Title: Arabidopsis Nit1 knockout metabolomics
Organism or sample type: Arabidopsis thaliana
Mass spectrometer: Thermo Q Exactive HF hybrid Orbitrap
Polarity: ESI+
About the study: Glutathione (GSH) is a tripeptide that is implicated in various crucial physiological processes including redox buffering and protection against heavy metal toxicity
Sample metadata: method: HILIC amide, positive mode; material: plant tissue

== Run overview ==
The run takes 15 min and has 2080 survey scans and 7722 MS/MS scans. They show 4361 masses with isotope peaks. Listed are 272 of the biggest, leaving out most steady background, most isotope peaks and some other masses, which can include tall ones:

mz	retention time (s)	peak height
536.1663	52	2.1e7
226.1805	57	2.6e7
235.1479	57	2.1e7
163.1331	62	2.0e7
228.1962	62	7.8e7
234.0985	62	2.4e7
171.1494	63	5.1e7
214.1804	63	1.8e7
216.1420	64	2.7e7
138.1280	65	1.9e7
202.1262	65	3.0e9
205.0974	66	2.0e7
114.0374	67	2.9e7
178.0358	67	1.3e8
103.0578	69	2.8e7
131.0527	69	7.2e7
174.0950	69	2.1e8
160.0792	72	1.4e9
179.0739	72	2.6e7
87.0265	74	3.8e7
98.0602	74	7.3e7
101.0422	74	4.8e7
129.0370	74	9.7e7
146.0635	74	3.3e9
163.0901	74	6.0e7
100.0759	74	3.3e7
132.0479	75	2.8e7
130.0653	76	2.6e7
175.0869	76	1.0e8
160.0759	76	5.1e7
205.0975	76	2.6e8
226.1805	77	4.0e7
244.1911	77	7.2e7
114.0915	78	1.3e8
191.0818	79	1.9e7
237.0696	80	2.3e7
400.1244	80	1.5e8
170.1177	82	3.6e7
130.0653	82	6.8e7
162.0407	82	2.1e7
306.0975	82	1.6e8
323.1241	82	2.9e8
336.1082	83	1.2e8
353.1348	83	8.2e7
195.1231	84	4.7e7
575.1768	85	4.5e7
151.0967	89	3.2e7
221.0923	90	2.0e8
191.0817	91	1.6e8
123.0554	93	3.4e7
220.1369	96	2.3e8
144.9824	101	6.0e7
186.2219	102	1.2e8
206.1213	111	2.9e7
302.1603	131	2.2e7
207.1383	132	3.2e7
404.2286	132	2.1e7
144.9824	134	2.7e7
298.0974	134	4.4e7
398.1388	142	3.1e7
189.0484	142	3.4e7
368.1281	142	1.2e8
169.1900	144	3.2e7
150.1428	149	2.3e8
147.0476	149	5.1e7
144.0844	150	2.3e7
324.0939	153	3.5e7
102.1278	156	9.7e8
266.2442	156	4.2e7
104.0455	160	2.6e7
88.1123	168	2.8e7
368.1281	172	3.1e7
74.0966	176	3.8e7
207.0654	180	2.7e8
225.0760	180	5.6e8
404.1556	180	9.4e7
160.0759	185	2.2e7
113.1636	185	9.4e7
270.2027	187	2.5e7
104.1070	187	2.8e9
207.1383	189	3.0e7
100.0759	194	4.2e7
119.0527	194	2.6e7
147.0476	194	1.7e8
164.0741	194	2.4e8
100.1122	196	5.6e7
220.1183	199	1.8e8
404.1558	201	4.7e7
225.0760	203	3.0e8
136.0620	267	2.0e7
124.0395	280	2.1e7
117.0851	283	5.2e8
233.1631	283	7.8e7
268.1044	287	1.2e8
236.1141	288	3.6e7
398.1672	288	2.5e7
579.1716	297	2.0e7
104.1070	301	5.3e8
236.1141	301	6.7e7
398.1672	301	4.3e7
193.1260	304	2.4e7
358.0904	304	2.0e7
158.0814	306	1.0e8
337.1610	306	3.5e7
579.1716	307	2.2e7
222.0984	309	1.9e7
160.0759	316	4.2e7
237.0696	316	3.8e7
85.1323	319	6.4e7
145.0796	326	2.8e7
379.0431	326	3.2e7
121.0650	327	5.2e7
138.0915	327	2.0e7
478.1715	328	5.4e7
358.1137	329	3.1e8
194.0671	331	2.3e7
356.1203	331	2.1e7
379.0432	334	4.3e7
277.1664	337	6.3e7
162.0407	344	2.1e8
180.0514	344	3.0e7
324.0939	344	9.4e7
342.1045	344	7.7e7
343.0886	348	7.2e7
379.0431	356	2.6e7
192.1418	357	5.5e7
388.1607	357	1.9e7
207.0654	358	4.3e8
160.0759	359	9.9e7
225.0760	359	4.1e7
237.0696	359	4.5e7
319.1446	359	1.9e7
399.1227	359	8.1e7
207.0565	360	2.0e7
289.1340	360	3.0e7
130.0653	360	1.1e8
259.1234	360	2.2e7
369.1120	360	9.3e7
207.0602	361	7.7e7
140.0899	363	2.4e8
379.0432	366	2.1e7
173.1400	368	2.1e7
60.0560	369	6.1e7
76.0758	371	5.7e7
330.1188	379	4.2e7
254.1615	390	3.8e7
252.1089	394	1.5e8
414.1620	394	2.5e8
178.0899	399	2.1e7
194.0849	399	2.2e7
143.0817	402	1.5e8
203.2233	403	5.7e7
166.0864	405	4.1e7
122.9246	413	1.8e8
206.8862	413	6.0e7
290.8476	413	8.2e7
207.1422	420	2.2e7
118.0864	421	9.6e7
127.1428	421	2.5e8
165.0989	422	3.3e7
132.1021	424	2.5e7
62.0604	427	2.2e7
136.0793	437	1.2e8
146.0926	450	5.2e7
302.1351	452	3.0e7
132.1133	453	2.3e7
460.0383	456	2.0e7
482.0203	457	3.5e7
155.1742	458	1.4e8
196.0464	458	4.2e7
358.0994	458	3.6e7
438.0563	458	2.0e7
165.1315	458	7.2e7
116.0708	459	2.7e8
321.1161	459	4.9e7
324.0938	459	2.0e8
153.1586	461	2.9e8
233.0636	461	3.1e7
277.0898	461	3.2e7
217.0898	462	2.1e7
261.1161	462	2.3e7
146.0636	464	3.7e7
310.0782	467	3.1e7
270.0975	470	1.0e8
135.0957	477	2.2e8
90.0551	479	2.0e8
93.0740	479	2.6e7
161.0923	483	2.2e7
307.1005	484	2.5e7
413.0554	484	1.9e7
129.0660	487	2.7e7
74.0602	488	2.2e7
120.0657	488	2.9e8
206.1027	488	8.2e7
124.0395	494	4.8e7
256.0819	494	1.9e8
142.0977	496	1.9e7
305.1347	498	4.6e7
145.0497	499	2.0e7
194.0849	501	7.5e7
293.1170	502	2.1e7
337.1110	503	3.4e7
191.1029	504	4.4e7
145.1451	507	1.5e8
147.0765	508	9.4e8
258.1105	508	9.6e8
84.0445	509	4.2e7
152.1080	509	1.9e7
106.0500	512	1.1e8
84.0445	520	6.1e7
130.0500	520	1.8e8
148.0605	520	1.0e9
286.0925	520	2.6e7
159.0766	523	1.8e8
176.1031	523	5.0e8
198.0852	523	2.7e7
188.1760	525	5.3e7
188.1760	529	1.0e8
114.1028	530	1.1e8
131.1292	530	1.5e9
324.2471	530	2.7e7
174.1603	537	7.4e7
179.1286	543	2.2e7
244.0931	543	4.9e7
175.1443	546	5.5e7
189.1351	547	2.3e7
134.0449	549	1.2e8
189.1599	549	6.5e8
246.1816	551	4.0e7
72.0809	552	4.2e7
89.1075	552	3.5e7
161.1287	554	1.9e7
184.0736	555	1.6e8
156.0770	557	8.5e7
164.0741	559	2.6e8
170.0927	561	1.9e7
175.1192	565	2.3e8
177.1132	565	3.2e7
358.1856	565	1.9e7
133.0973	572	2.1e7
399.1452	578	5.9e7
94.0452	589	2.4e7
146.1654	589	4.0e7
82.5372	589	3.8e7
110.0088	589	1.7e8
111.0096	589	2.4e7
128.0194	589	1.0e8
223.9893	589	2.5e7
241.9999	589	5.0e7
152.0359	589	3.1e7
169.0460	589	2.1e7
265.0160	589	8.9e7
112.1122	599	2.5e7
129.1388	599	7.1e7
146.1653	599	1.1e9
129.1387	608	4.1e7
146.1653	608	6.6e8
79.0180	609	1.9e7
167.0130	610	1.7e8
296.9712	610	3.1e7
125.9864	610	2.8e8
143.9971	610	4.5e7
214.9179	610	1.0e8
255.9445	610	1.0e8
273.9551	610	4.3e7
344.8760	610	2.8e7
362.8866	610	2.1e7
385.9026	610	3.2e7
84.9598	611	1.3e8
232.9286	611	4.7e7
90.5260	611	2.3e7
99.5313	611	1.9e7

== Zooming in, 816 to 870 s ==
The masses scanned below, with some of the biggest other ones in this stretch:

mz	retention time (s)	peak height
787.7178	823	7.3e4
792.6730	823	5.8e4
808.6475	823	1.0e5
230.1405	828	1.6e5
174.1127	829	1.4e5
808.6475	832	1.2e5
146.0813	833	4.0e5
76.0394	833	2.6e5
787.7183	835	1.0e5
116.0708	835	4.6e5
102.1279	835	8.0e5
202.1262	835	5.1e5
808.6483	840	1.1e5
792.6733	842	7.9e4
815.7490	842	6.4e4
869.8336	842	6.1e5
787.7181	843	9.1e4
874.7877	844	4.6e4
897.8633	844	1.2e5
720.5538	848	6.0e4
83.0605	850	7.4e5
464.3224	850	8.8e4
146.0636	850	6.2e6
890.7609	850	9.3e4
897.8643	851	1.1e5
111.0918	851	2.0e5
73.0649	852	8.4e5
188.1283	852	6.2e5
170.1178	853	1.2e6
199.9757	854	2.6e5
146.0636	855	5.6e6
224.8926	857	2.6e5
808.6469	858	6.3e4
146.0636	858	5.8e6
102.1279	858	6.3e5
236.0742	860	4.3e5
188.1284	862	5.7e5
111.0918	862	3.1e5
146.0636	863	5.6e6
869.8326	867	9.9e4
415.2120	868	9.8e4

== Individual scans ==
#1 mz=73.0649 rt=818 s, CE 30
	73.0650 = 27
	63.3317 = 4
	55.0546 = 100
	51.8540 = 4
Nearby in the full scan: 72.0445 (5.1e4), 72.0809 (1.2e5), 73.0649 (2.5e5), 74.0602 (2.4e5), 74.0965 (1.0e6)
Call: Ion formula C4H9O+; adduct and structure open. A better scan would help confirm this.
Candidates for C4H8O [M+H]+, with the chance of each: 2-methylpropanal, CC(C)C=O: 0.14 | Butanone, CCC(C)=O: 0.08 | Butanal, CCCC=O: 0.03 | none of these: 0.75
Peak formulas, by exact mass: 55.0546 C4H7+ (loss of H2O) | 73.0650 C4H9O+ (precursor)

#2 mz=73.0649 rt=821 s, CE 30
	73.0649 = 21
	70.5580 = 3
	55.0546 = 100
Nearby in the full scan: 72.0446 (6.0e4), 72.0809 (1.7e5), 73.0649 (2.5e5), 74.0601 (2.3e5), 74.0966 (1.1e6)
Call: Likely formula C4H8O ([M+H]+, ion C4H9O+). A better scan would help confirm this.
Candidates for C4H8O [M+H]+, with the chance of each: Butanone, CCC(C)=O: 0.42 | 2-methylpropanal, CC(C)C=O: 0.10 | none of these: 0.48
Peak formulas, by exact mass: 55.0546 C4H7+ (loss of H2O) | 73.0649 C4H9O+ (precursor)

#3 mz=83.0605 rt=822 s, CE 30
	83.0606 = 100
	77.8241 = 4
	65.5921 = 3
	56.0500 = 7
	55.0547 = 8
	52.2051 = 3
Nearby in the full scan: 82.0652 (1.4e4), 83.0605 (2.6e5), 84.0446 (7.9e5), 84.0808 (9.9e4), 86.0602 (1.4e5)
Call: Likely formula C4H6N2 ([M+H]+, ion C4H7N2+).

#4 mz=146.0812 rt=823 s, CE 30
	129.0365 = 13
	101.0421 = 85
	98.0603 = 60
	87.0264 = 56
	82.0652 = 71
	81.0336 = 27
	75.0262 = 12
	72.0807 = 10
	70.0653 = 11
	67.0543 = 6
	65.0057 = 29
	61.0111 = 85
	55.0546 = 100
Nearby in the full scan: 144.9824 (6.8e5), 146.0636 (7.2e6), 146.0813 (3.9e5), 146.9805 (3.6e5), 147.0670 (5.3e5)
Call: [M+H]+ of C6H11NO3; a weak lead is N-Isobutyrylglycine, CC(C)C(=O)NCC(=O)O or something close to it. The spectrum may be mixed.

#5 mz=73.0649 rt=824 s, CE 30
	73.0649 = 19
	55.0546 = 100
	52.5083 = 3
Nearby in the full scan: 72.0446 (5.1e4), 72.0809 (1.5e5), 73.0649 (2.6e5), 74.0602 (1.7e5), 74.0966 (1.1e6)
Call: Ion formula C4H9O+; adduct and structure open. A better scan would help confirm this.
Candidates for C4H8O [M+H]+, with the chance of each: 2-methylpropanal, CC(C)C=O: 0.13 | Butanone, CCC(C)=O: 0.07 | Butanal, CCCC=O: 0.03 | none of these: 0.77
Peak formulas, by exact mass: 55.0546 C4H7+ (loss of H2O) | 73.0649 C4H9O+ (precursor)

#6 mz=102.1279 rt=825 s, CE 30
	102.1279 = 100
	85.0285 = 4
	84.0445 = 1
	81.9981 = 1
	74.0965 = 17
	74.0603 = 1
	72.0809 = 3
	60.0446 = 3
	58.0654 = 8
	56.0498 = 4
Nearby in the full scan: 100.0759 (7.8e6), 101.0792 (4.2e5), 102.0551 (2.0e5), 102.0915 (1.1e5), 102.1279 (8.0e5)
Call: Tentatively Triethylamine, CCN(CC)CC (C6H15N, [M+H]+).
Candidates for C6H15N [M+H]+, with the chance of each: Triethylamine, CCN(CC)CC: 0.69 | hexylamine, CCCCCCN: 0.05 | none of these: 0.26
Peak formulas, by exact mass: 58.0654 C3H8N+ (loss of C3H8) | 72.0809 C4H10N+ (loss of C2H6) | 74.0965 C4H12N+ (loss of C2H4) | 102.1279 C6H16N+ (precursor)

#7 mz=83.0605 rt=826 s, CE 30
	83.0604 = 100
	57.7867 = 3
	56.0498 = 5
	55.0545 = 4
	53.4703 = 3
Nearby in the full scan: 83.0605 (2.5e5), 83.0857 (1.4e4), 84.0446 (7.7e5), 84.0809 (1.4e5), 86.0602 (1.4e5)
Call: Likely formula C4H6N2 ([M+H]+, ion C4H7N2+).

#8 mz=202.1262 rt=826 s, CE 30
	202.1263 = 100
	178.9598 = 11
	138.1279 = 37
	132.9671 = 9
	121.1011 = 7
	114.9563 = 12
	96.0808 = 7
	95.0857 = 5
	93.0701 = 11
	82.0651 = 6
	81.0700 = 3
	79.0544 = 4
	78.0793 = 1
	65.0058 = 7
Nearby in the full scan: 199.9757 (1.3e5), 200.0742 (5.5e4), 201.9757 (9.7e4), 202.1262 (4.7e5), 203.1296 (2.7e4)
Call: [M+H]+ of C10H19NOS, probably 9-methanesulfinylnonanenitrile, C[S+]([O-])CCCCCCCCC#N.
Candidates for C10H19NOS [M+H]+, with the chance of each: 9-methanesulfinylnonanenitrile, C[S+]([O-])CCCCCCCCC#N: 0.78 | none of these: 0.22
Peak formulas, by exact mass: 65.0058 CH5OS+ | 79.0544 C6H7+ | 81.0700 C6H9+ | 82.0651 C5H8N+ | 93.0701 C7H9+ | 95.0857 C7H11+ | 96.0808 C6H10N+ | 121.1011 C9H13+ | 138.1279 C9H16N+ (loss of CH4OS) | 202.1263 C10H20NOS+ (precursor)

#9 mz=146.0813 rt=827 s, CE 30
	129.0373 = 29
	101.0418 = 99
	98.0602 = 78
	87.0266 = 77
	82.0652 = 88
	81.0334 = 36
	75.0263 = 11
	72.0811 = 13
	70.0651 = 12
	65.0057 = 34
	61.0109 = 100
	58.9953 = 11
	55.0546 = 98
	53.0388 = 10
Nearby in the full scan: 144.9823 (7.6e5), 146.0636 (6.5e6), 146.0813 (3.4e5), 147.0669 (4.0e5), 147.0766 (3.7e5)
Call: Ion formula C6H12NO3+; adduct and structure open. The spectrum may be mixed.

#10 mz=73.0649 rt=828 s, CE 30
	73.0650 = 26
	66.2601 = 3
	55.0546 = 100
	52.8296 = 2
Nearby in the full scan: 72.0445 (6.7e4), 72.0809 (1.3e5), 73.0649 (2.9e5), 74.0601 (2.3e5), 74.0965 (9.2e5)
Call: Ion formula C4H9O+; adduct and structure open. A better scan would help confirm this.
Candidates for C4H8O [M+H]+, with the chance of each: 2-methylpropanal, CC(C)C=O: 0.13 | Butanone, CCC(C)=O: 0.07 | Butanal, CCCC=O: 0.03 | none of these: 0.77
Peak formulas, by exact mass: 55.0546 C4H7+ (loss of H2O) | 73.0650 C4H9O+ (precursor)

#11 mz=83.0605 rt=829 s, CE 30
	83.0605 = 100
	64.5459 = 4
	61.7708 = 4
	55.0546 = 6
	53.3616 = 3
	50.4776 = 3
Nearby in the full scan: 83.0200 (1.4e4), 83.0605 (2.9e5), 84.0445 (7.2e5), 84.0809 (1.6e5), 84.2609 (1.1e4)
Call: Ion formula C4H7N2+; adduct and structure open. A better scan would help confirm this.

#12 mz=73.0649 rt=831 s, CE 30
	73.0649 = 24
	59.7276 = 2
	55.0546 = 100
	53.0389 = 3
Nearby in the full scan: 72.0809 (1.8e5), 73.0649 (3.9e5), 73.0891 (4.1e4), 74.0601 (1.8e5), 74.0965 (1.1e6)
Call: Likely formula C4H8O ([M+H]+, ion C4H9O+).
Candidates for C4H8O [M+H]+, with the chance of each: Butanal, CCCC=O: 0.18 | 2-methylpropanal, CC(C)C=O: 0.09 | Butanone, CCC(C)=O: 0.07 | Cyclobutanol, OC1CCC1: 0.05 | Tetrahydrofuran, C1CCOC1: 0.03 | none of these: 0.58
Peak formulas, by exact mass: 55.0546 C4H7+ (loss of H2O) | 73.0649 C4H9O+ (precursor)

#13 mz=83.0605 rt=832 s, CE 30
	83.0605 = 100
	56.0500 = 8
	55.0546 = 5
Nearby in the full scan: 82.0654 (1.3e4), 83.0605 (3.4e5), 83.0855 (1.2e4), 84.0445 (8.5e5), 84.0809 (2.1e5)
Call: Likely formula C4H6N2 ([M+H]+, ion C4H7N2+).
Candidates for C4H6N2 [M+H]+, with the chance of each: Fomepizole, Cc1cn[nH]c1: 0.21 | 4-methylimidazole, Cc1cnc[nH]1: 0.05 | N-methylpyrazole, Cn1cccn1: 0.04 | 5-methyl-1H-pyrazole, Cc1ccn[nH]1: 0.03 | 1-Methylimidazole, Cn1ccnc1: 0.03 | none of these: 0.64
Peak formulas, by exact mass: 56.0500 C3H6N+ (loss of HCN) | 83.0605 C4H7N2+ (precursor)

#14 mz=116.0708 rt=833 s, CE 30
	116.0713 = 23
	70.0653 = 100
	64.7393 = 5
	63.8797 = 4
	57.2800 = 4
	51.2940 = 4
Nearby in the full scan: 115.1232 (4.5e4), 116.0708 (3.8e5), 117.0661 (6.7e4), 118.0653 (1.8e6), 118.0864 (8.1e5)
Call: Likely formula C5H9NO2 ([M+H]+, ion C5H10NO2+). A better scan would help confirm this.
Candidates for C5H9NO2 [M+H]+, with the chance of each: Proline, O=C(O)C1CCCN1: 0.32 | none of these: 0.68
Peak formulas, by exact mass: 70.0653 C4H8N+ (loss of CH2O2) | 116.0713 C5H10NO2+ (precursor)

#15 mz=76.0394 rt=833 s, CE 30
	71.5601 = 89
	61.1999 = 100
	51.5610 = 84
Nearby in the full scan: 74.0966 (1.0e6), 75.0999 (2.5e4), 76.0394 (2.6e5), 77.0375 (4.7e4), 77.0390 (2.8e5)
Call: Ion formula C2H6NO2+; adduct and structure open. A better scan would help confirm this. Some main peaks are unassigned, so the spectrum may be mixed.

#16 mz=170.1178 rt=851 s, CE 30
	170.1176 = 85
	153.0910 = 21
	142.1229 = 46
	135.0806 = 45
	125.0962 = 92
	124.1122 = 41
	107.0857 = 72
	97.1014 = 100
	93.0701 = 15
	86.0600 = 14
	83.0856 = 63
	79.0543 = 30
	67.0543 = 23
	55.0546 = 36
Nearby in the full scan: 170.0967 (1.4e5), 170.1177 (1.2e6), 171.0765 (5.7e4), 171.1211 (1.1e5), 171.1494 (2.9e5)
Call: Ion formula C9H16NO2+; adduct and structure open.
Peak formulas, by exact mass: 55.0546 C4H7+ | 67.0543 C5H7+ | 79.0543 C6H7+ (loss of C3H9NO2) | 83.0856 C6H11+ (loss of C3H5NO2) | 86.0600 C4H8NO+ (loss of C5H8O) | 93.0701 C7H9+ (loss of C2H7NO2) | 97.1014 C7H13+ (loss of C2H3NO2) | 107.0857 C8H11+ (loss of CH5NO2) | 124.1122 C8H14N+ (loss of CH2O2) | 125.0962 C8H13O+ (loss of CH3NO) | 135.0806 C9H11O+ (loss of H2O + NH3) | 142.1229 C8H16NO+ (loss of CO) | 153.0910 C9H13O2+ (loss of NH3) | 170.1176 C9H16NO2+ (precursor)

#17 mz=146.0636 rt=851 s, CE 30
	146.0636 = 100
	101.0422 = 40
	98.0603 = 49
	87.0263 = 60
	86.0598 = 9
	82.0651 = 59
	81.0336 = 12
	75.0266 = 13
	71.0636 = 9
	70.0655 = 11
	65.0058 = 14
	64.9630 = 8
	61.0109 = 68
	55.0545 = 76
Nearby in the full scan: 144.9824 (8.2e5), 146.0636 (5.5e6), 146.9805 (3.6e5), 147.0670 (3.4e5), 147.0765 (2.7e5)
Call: Ion formula C6H12NOS+; adduct and structure open.
Peak formulas, by exact mass: 55.0545 C4H7+ (loss of C2H5NOS) | 61.0109 C2H5S+ (loss of C4H7NO) | 65.0058 CH5OS+ (loss of C5H7N) | 70.0655 C4H8N+ (loss of C2H4OS) | 75.0266 C3H7S+ (loss of C3H5NO) | 81.0336 C5H5O+ | 82.0651 C5H8N+ (loss of CH4OS) | 86.0598 C4H8NO+ (loss of C2H4S) | 87.0263 C4H7S+ (loss of C2H5NO) | 98.0603 C5H8NO+ (loss of CH4S) | 101.0422 C5H9S+ (loss of CH3NO) | 146.0636 C6H12NOS+ (precursor)

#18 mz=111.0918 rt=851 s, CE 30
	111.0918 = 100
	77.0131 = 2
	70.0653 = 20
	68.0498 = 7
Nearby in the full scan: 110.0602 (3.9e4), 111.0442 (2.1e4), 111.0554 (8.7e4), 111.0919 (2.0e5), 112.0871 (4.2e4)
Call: Ion formula C6H11N2+; adduct and structure open.
Peak formulas, by exact mass: 68.0498 C4H6N+ (loss of C2H5N) | 70.0653 C4H8N+ (loss of C2H3N) | 111.0918 C6H11N2+ (precursor)

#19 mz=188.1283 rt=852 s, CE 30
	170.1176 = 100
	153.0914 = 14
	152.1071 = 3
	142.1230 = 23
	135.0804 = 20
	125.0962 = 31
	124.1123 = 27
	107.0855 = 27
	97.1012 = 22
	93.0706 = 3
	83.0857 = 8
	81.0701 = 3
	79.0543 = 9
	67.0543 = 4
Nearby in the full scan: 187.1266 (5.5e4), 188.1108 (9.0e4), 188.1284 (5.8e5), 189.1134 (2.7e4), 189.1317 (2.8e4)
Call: Likely formula C9H17NO3 ([M+H]+, ion C9H18NO3+).
Candidates for C9H17NO3 [M+H]+, with the chance of each: 9-amino-9-oxononanoic acid, NC(=O)CCCCCCCC(=O)O: 0.33 | 8-amino-7-oxononanoic acid, CC(N)C(=O)CCCCCC(=O)O: 0.07 | 8-amino-2-methyl-8-oxooctanoic acid, CC(CCCCCC(N)=O)C(=O)O: 0.05 | none of these: 0.55
Peak formulas, by exact mass: 79.0543 C6H7+ | 83.0857 C6H11+ | 97.1012 C7H13+ (loss of C2H5NO3) | 107.0855 C8H11+ | 124.1123 C8H14N+ (loss of CH2O2 + H2O) | 125.0962 C8H13O+ (loss of CH5NO2) | 135.0804 C9H11O+ (loss of 2 H2O + NH3) | 142.1230 C8H16NO+ (loss of CH2O2) | 153.0914 C9H13O2+ (loss of H2O + NH3) | 170.1176 C9H16NO2+ (loss of H2O)

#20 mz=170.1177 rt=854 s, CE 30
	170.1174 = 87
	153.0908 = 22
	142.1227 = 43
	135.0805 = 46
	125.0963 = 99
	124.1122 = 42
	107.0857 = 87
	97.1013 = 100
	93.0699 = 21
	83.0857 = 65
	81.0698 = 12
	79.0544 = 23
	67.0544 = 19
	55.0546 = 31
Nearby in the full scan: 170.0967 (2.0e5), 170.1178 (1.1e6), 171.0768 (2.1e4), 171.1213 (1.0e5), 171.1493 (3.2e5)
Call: Ion formula C9H16NO2+; adduct and structure open.
Peak formulas, by exact mass: 55.0546 C4H7+ | 67.0544 C5H7+ | 79.0544 C6H7+ (loss of C3H9NO2) | 81.0698 C6H9+ (loss of C3H7NO2) | 83.0857 C6H11+ (loss of C3H5NO2) | 93.0699 C7H9+ (loss of C2H7NO2) | 97.1013 C7H13+ (loss of C2H3NO2) | 107.0857 C8H11+ (loss of CH5NO2) | 124.1122 C8H14N+ (loss of CH2O2) | 125.0963 C8H13O+ (loss of CH3NO) | 135.0805 C9H11O+ (loss of H2O + NH3) | 142.1227 C8H16NO+ (loss of CO) | 153.0908 C9H13O2+ (loss of NH3) | 170.1174 C9H16NO2+ (precursor)

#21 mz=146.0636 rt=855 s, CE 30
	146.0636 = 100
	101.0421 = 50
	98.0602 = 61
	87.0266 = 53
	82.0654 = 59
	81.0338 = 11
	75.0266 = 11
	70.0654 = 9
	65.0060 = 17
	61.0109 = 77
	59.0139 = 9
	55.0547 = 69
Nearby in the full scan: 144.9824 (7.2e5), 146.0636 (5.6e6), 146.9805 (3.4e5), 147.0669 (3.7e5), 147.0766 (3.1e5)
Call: Ion formula C6H12NOS+; adduct and structure open.
Peak formulas, by exact mass: 55.0547 C4H7+ (loss of C2H5NOS) | 61.0109 C2H5S+ (loss of C4H7NO) | 65.0060 CH5OS+ (loss of C5H7N) | 70.0654 C4H8N+ (loss of C2H4OS) | 75.0266 C3H7S+ (loss of C3H5NO) | 81.0338 C5H5O+ | 82.0654 C5H8N+ (loss of CH4OS) | 87.0266 C4H7S+ (loss of C2H5NO) | 98.0602 C5H8NO+ (loss of CH4S) | 101.0421 C5H9S+ (loss of CH3NO) | 146.0636 C6H12NOS+ (precursor)

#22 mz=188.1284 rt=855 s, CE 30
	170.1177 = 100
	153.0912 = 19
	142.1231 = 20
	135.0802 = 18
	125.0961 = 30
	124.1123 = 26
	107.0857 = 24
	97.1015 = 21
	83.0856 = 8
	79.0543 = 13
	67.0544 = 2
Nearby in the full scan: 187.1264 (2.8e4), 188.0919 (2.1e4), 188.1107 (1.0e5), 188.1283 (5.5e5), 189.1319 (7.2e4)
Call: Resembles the [M+H]+ spectrum of Azelaic acid (O=C(O)CCCCCCCC(=O)O, m/z 189.1121); the precursor differs by +HN -O. So [M+H]+ of C9H17NO3. Treat the relationship as a lead only.
Peak formulas, by exact mass: 67.0544 C5H7+ | 79.0543 C6H7+ | 83.0856 C6H11+ | 97.1015 C7H13+ (loss of C2H5NO3) | 107.0857 C8H11+ | 124.1123 C8H14N+ (loss of CH2O2 + H2O) | 125.0961 C8H13O+ (loss of CH5NO2) | 135.0802 C9H11O+ (loss of 2 H2O + NH3) | 142.1231 C8H16NO+ (loss of CH2O2) | 153.0912 C9H13O2+ (loss of H2O + NH3) | 170.1177 C9H16NO2+ (loss of H2O)

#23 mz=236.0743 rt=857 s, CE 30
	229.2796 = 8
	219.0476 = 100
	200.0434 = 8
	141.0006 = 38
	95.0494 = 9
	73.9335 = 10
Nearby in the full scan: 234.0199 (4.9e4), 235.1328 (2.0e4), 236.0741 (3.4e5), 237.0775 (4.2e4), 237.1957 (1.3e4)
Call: C12H10O2S, seen as [M+NH4]+; assigned to Diphenylsulfone, O=S(=O)(c1ccccc1)c1ccccc1.
Candidates for C12H10O2S [M+NH4]+, with the chance of each: Diphenylsulfone, O=S(=O)(c1ccccc1)c1ccccc1: 0.94 | none of these: 0.06
Peak formulas, by exact mass: 95.0494 C6H7O+ | 141.0006 C6H5O2S+ (loss of C6H9N) | 219.0476 C12H11O2S+ (loss of NH3)

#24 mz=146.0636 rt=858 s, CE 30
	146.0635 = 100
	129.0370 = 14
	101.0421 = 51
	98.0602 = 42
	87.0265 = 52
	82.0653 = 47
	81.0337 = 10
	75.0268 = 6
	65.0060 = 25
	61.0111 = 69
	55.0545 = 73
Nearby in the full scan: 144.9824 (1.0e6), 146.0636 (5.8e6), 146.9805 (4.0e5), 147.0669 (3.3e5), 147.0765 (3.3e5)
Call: Ion formula C6H12NOS+; adduct and structure open.
Peak formulas, by exact mass: 55.0545 C4H7+ (loss of C2H5NOS) | 61.0111 C2H5S+ (loss of C4H7NO) | 65.0060 CH5OS+ (loss of C5H7N) | 75.0268 C3H7S+ (loss of C3H5NO) | 81.0337 C5H5O+ | 82.0653 C5H8N+ (loss of CH4OS) | 87.0265 C4H7S+ (loss of C2H5NO) | 98.0602 C5H8NO+ (loss of CH4S) | 101.0421 C5H9S+ (loss of CH3NO) | 129.0370 C6H9OS+ (loss of NH3) | 146.0635 C6H12NOS+ (precursor)

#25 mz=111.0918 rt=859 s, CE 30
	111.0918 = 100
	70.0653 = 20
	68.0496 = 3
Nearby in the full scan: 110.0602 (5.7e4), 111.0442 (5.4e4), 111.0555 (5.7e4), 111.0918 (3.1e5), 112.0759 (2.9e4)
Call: Ion formula C6H11N2+; adduct and structure open.
Peak formulas, by exact mass: 68.0496 C4H6N+ (loss of C2H5N) | 70.0653 C4H8N+ (loss of C2H3N) | 111.0918 C6H11N2+ (precursor)

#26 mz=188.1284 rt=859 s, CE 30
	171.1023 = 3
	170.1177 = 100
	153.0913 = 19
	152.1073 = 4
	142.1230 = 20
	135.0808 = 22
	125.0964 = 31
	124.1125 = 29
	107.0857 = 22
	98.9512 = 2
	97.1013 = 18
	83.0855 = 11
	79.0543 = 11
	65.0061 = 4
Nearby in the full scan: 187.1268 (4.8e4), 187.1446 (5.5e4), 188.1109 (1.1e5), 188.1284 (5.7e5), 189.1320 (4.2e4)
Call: Ion formula C9H18NO3+; adduct and structure open.
Peak formulas, by exact mass: 79.0543 C6H7+ | 83.0855 C6H11+ | 97.1013 C7H13+ (loss of C2H5NO3) | 107.0857 C8H11+ | 124.1125 C8H14N+ (loss of CH2O2 + H2O) | 125.0964 C8H13O+ (loss of CH5NO2) | 135.0808 C9H11O+ (loss of 2 H2O + NH3) | 142.1230 C8H16NO+ (loss of CH2O2) | 152.1073 C9H14NO+ (loss of 2 H2O) | 153.0913 C9H13O2+ (loss of H2O + NH3) | 170.1177 C9H16NO2+ (loss of H2O)

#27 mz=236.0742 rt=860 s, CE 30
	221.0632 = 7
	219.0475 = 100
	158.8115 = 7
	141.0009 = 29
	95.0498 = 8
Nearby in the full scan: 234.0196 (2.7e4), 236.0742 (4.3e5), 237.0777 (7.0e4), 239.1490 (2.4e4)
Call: C12H10O2S, seen as [M+NH4]+; assigned to Diphenylsulfone, O=S(=O)(c1ccccc1)c1ccccc1.
Candidates for C12H10O2S [M+NH4]+, with the chance of each: Diphenylsulfone, O=S(=O)(c1ccccc1)c1ccccc1: 0.95 | none of these: 0.05
Peak formulas, by exact mass: 95.0498 C6H7O+ | 141.0009 C6H5O2S+ (loss of C6H9N) | 219.0475 C12H11O2S+ (loss of NH3)

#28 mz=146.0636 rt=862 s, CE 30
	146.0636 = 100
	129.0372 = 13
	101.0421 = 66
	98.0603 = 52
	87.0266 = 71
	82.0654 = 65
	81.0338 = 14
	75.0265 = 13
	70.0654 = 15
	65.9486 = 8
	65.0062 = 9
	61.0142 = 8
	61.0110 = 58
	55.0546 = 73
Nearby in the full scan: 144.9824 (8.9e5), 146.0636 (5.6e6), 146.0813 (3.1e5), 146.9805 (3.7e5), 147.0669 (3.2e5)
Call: Ion formula C6H12NOS+; adduct and structure open.
Peak formulas, by exact mass: 55.0546 C4H7+ (loss of C2H5NOS) | 61.0110 C2H5S+ (loss of C4H7NO) | 65.0062 CH5OS+ (loss of C5H7N) | 70.0654 C4H8N+ (loss of C2H4OS) | 75.0265 C3H7S+ (loss of C3H5NO) | 81.0338 C5H5O+ | 82.0654 C5H8N+ (loss of CH4OS) | 87.0266 C4H7S+ (loss of C2H5NO) | 98.0603 C5H8NO+ (loss of CH4S) | 101.0421 C5H9S+ (loss of CH3NO) | 129.0372 C6H9OS+ (loss of NH3) | 146.0636 C6H12NOS+ (precursor)

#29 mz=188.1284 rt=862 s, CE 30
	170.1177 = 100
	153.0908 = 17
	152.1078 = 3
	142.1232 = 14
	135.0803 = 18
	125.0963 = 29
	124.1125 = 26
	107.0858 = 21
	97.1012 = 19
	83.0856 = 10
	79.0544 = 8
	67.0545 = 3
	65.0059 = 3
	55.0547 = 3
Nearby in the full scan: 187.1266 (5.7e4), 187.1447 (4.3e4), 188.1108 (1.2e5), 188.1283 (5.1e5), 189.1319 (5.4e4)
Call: Ion formula C9H18NO3+; adduct and structure open.
Peak formulas, by exact mass: 79.0544 C6H7+ | 83.0856 C6H11+ | 97.1012 C7H13+ (loss of C2H5NO3) | 107.0858 C8H11+ | 124.1125 C8H14N+ (loss of CH2O2 + H2O) | 125.0963 C8H13O+ (loss of CH5NO2) | 135.0803 C9H11O+ (loss of 2 H2O + NH3) | 142.1232 C8H16NO+ (loss of CH2O2) | 153.0908 C9H13O2+ (loss of H2O + NH3) | 170.1177 C9H16NO2+ (loss of H2O)

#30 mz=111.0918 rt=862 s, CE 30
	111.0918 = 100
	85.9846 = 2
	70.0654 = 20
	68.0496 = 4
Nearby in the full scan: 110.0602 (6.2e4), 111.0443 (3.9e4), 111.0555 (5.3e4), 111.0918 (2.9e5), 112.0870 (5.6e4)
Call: Ion formula C6H11N2+; adduct and structure open.
Peak formulas, by exact mass: 68.0496 C4H6N+ (loss of C2H5N) | 70.0654 C4H8N+ (loss of C2H3N) | 111.0918 C6H11N2+ (precursor)

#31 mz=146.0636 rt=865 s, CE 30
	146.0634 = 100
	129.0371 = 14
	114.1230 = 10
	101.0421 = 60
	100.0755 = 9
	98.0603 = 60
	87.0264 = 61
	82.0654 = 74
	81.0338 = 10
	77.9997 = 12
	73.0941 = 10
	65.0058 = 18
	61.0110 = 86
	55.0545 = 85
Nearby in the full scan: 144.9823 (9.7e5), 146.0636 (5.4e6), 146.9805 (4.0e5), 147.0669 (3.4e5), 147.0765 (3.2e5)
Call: Ion formula C6H12NOS+; adduct and structure open. Class: Sulfoxides.
Peak formulas, by exact mass: 55.0545 C4H7+ (loss of C2H5NOS) | 61.0110 C2H5S+ (loss of C4H7NO) | 65.0058 CH5OS+ (loss of C5H7N) | 81.0338 C5H5O+ | 82.0654 C5H8N+ (loss of CH4OS) | 87.0264 C4H7S+ (loss of C2H5NO) | 98.0603 C5H8NO+ (loss of CH4S) | 100.0755 C5H10NO+ (loss of CH2S) | 101.0421 C5H9S+ (loss of CH3NO) | 129.0371 C6H9OS+ (loss of NH3) | 146.0634 C6H12NOS+ (precursor)

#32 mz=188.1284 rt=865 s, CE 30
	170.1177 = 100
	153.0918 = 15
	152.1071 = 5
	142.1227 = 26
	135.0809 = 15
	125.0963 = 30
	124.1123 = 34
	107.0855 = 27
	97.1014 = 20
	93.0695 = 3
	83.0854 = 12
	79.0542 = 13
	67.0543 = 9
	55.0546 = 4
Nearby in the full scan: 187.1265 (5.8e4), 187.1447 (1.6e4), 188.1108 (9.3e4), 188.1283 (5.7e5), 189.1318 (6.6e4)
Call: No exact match. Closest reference: Azelaic acid, O=C(O)CCCCCCCC(=O)O ([M+H]+ 189.1121), shifted by -0.9840 (+HN -O). Ion C9H18NO3+, neutral C9H17NO3. The formula is firmer than the structure.
Peak formulas, by exact mass: 55.0546 C4H7+ | 67.0543 C5H7+ | 79.0542 C6H7+ | 83.0854 C6H11+ | 93.0695 C7H9+ | 97.1014 C7H13+ (loss of C2H5NO3) | 107.0855 C8H11+ | 124.1123 C8H14N+ (loss of CH2O2 + H2O) | 125.0963 C8H13O+ (loss of CH5NO2) | 135.0809 C9H11O+ (loss of 2 H2O + NH3) | 142.1227 C8H16NO+ (loss of CH2O2) | 152.1071 C9H14NO+ (loss of 2 H2O) | 153.0918 C9H13O2+ (loss of H2O + NH3) | 170.1177 C9H16NO2+ (loss of H2O)

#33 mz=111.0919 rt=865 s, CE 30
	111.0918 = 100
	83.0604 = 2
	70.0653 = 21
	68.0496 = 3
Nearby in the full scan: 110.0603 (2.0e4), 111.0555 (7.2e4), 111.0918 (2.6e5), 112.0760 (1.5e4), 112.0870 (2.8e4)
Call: Ion formula C6H11N2+; adduct and structure open.
Peak formulas, by exact mass: 68.0496 C4H6N+ (loss of C2H5N) | 70.0653 C4H8N+ (loss of C2H3N) | 83.0604 C4H7N2+ (loss of C2H4) | 111.0918 C6H11N2+ (precursor)

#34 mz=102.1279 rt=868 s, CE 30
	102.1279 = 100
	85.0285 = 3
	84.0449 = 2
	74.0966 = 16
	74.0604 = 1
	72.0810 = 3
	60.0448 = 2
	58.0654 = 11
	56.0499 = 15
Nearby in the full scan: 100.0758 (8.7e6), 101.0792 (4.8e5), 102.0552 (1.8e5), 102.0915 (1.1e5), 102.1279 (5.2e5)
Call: Likely formula C6H15N ([M+H]+, ion C6H16N+).
Candidates for C6H15N [M+H]+, with the chance of each: Triethylamine, CCN(CC)CC: 0.41 | none of these: 0.59
Peak formulas, by exact mass: 58.0654 C3H8N+ (loss of C3H8) | 72.0810 C4H10N+ (loss of C2H6) | 74.0966 C4H12N+ (loss of C2H4) | 102.1279 C6H16N+ (precursor)

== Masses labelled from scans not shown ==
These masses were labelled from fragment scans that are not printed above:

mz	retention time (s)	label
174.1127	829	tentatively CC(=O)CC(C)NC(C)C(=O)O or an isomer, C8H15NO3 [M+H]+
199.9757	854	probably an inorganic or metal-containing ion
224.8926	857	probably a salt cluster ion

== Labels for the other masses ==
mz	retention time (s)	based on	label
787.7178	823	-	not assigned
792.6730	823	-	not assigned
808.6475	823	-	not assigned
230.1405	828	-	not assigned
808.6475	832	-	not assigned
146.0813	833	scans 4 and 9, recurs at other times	tentatively N-Isobutyrylglycine or an isomer, C6H11NO3 [M+H]+ (the spectrum may be mixed) (perhaps background, or a peak's tail)
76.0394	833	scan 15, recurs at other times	probably C2H6NO2+ (the spectrum may be mixed) (perhaps background, or a peak's tail)
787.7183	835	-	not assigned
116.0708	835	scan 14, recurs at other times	probably C5H9NO2 [M+H]+ (perhaps background, or a peak's tail)
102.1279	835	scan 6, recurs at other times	tentatively Triethylamine, C6H15N [M+H]+, usually a lab contaminant (perhaps background, or a peak's tail)
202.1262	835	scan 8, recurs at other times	likely 9-methanesulfinylnonanenitrile, C10H19NOS [M+H]+ (perhaps background, or a peak's tail)
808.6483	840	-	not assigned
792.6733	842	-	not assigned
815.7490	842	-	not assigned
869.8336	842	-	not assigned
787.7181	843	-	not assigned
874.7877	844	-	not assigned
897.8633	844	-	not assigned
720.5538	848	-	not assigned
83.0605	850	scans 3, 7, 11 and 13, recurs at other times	probably C4H6N2 [M+H]+ (perhaps background, or a peak's tail)
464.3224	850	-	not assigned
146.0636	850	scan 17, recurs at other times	C6H12NOS+ (perhaps background, or a peak's tail)
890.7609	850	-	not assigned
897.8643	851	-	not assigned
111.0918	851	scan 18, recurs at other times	C6H11N2+ (perhaps background, or a peak's tail)
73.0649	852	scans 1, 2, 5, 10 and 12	probably C4H8O [M+H]+
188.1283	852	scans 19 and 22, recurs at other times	probably C9H17NO3 [M+H]+ (perhaps background, or a peak's tail)
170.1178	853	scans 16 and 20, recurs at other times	C9H16NO2+ (perhaps background, or a peak's tail)
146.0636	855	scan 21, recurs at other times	C6H12NOS+ (perhaps background, or a peak's tail)
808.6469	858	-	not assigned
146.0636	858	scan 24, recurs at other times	C6H12NOS+ (perhaps background, or a peak's tail)
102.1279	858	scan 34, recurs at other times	probably C6H15N [M+H]+ (perhaps background, or a peak's tail)
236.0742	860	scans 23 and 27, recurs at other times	Diphenylsulfone, C12H10O2S [M+NH4]+, usually a lab contaminant (perhaps background, or a peak's tail)
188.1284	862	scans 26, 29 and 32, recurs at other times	probably C9H17NO3 [M+H]+ (perhaps background, or a peak's tail)
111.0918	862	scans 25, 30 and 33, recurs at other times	C6H11N2+ (perhaps background, or a peak's tail)
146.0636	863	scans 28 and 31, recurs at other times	C6H12NOS+ (perhaps background, or a peak's tail)
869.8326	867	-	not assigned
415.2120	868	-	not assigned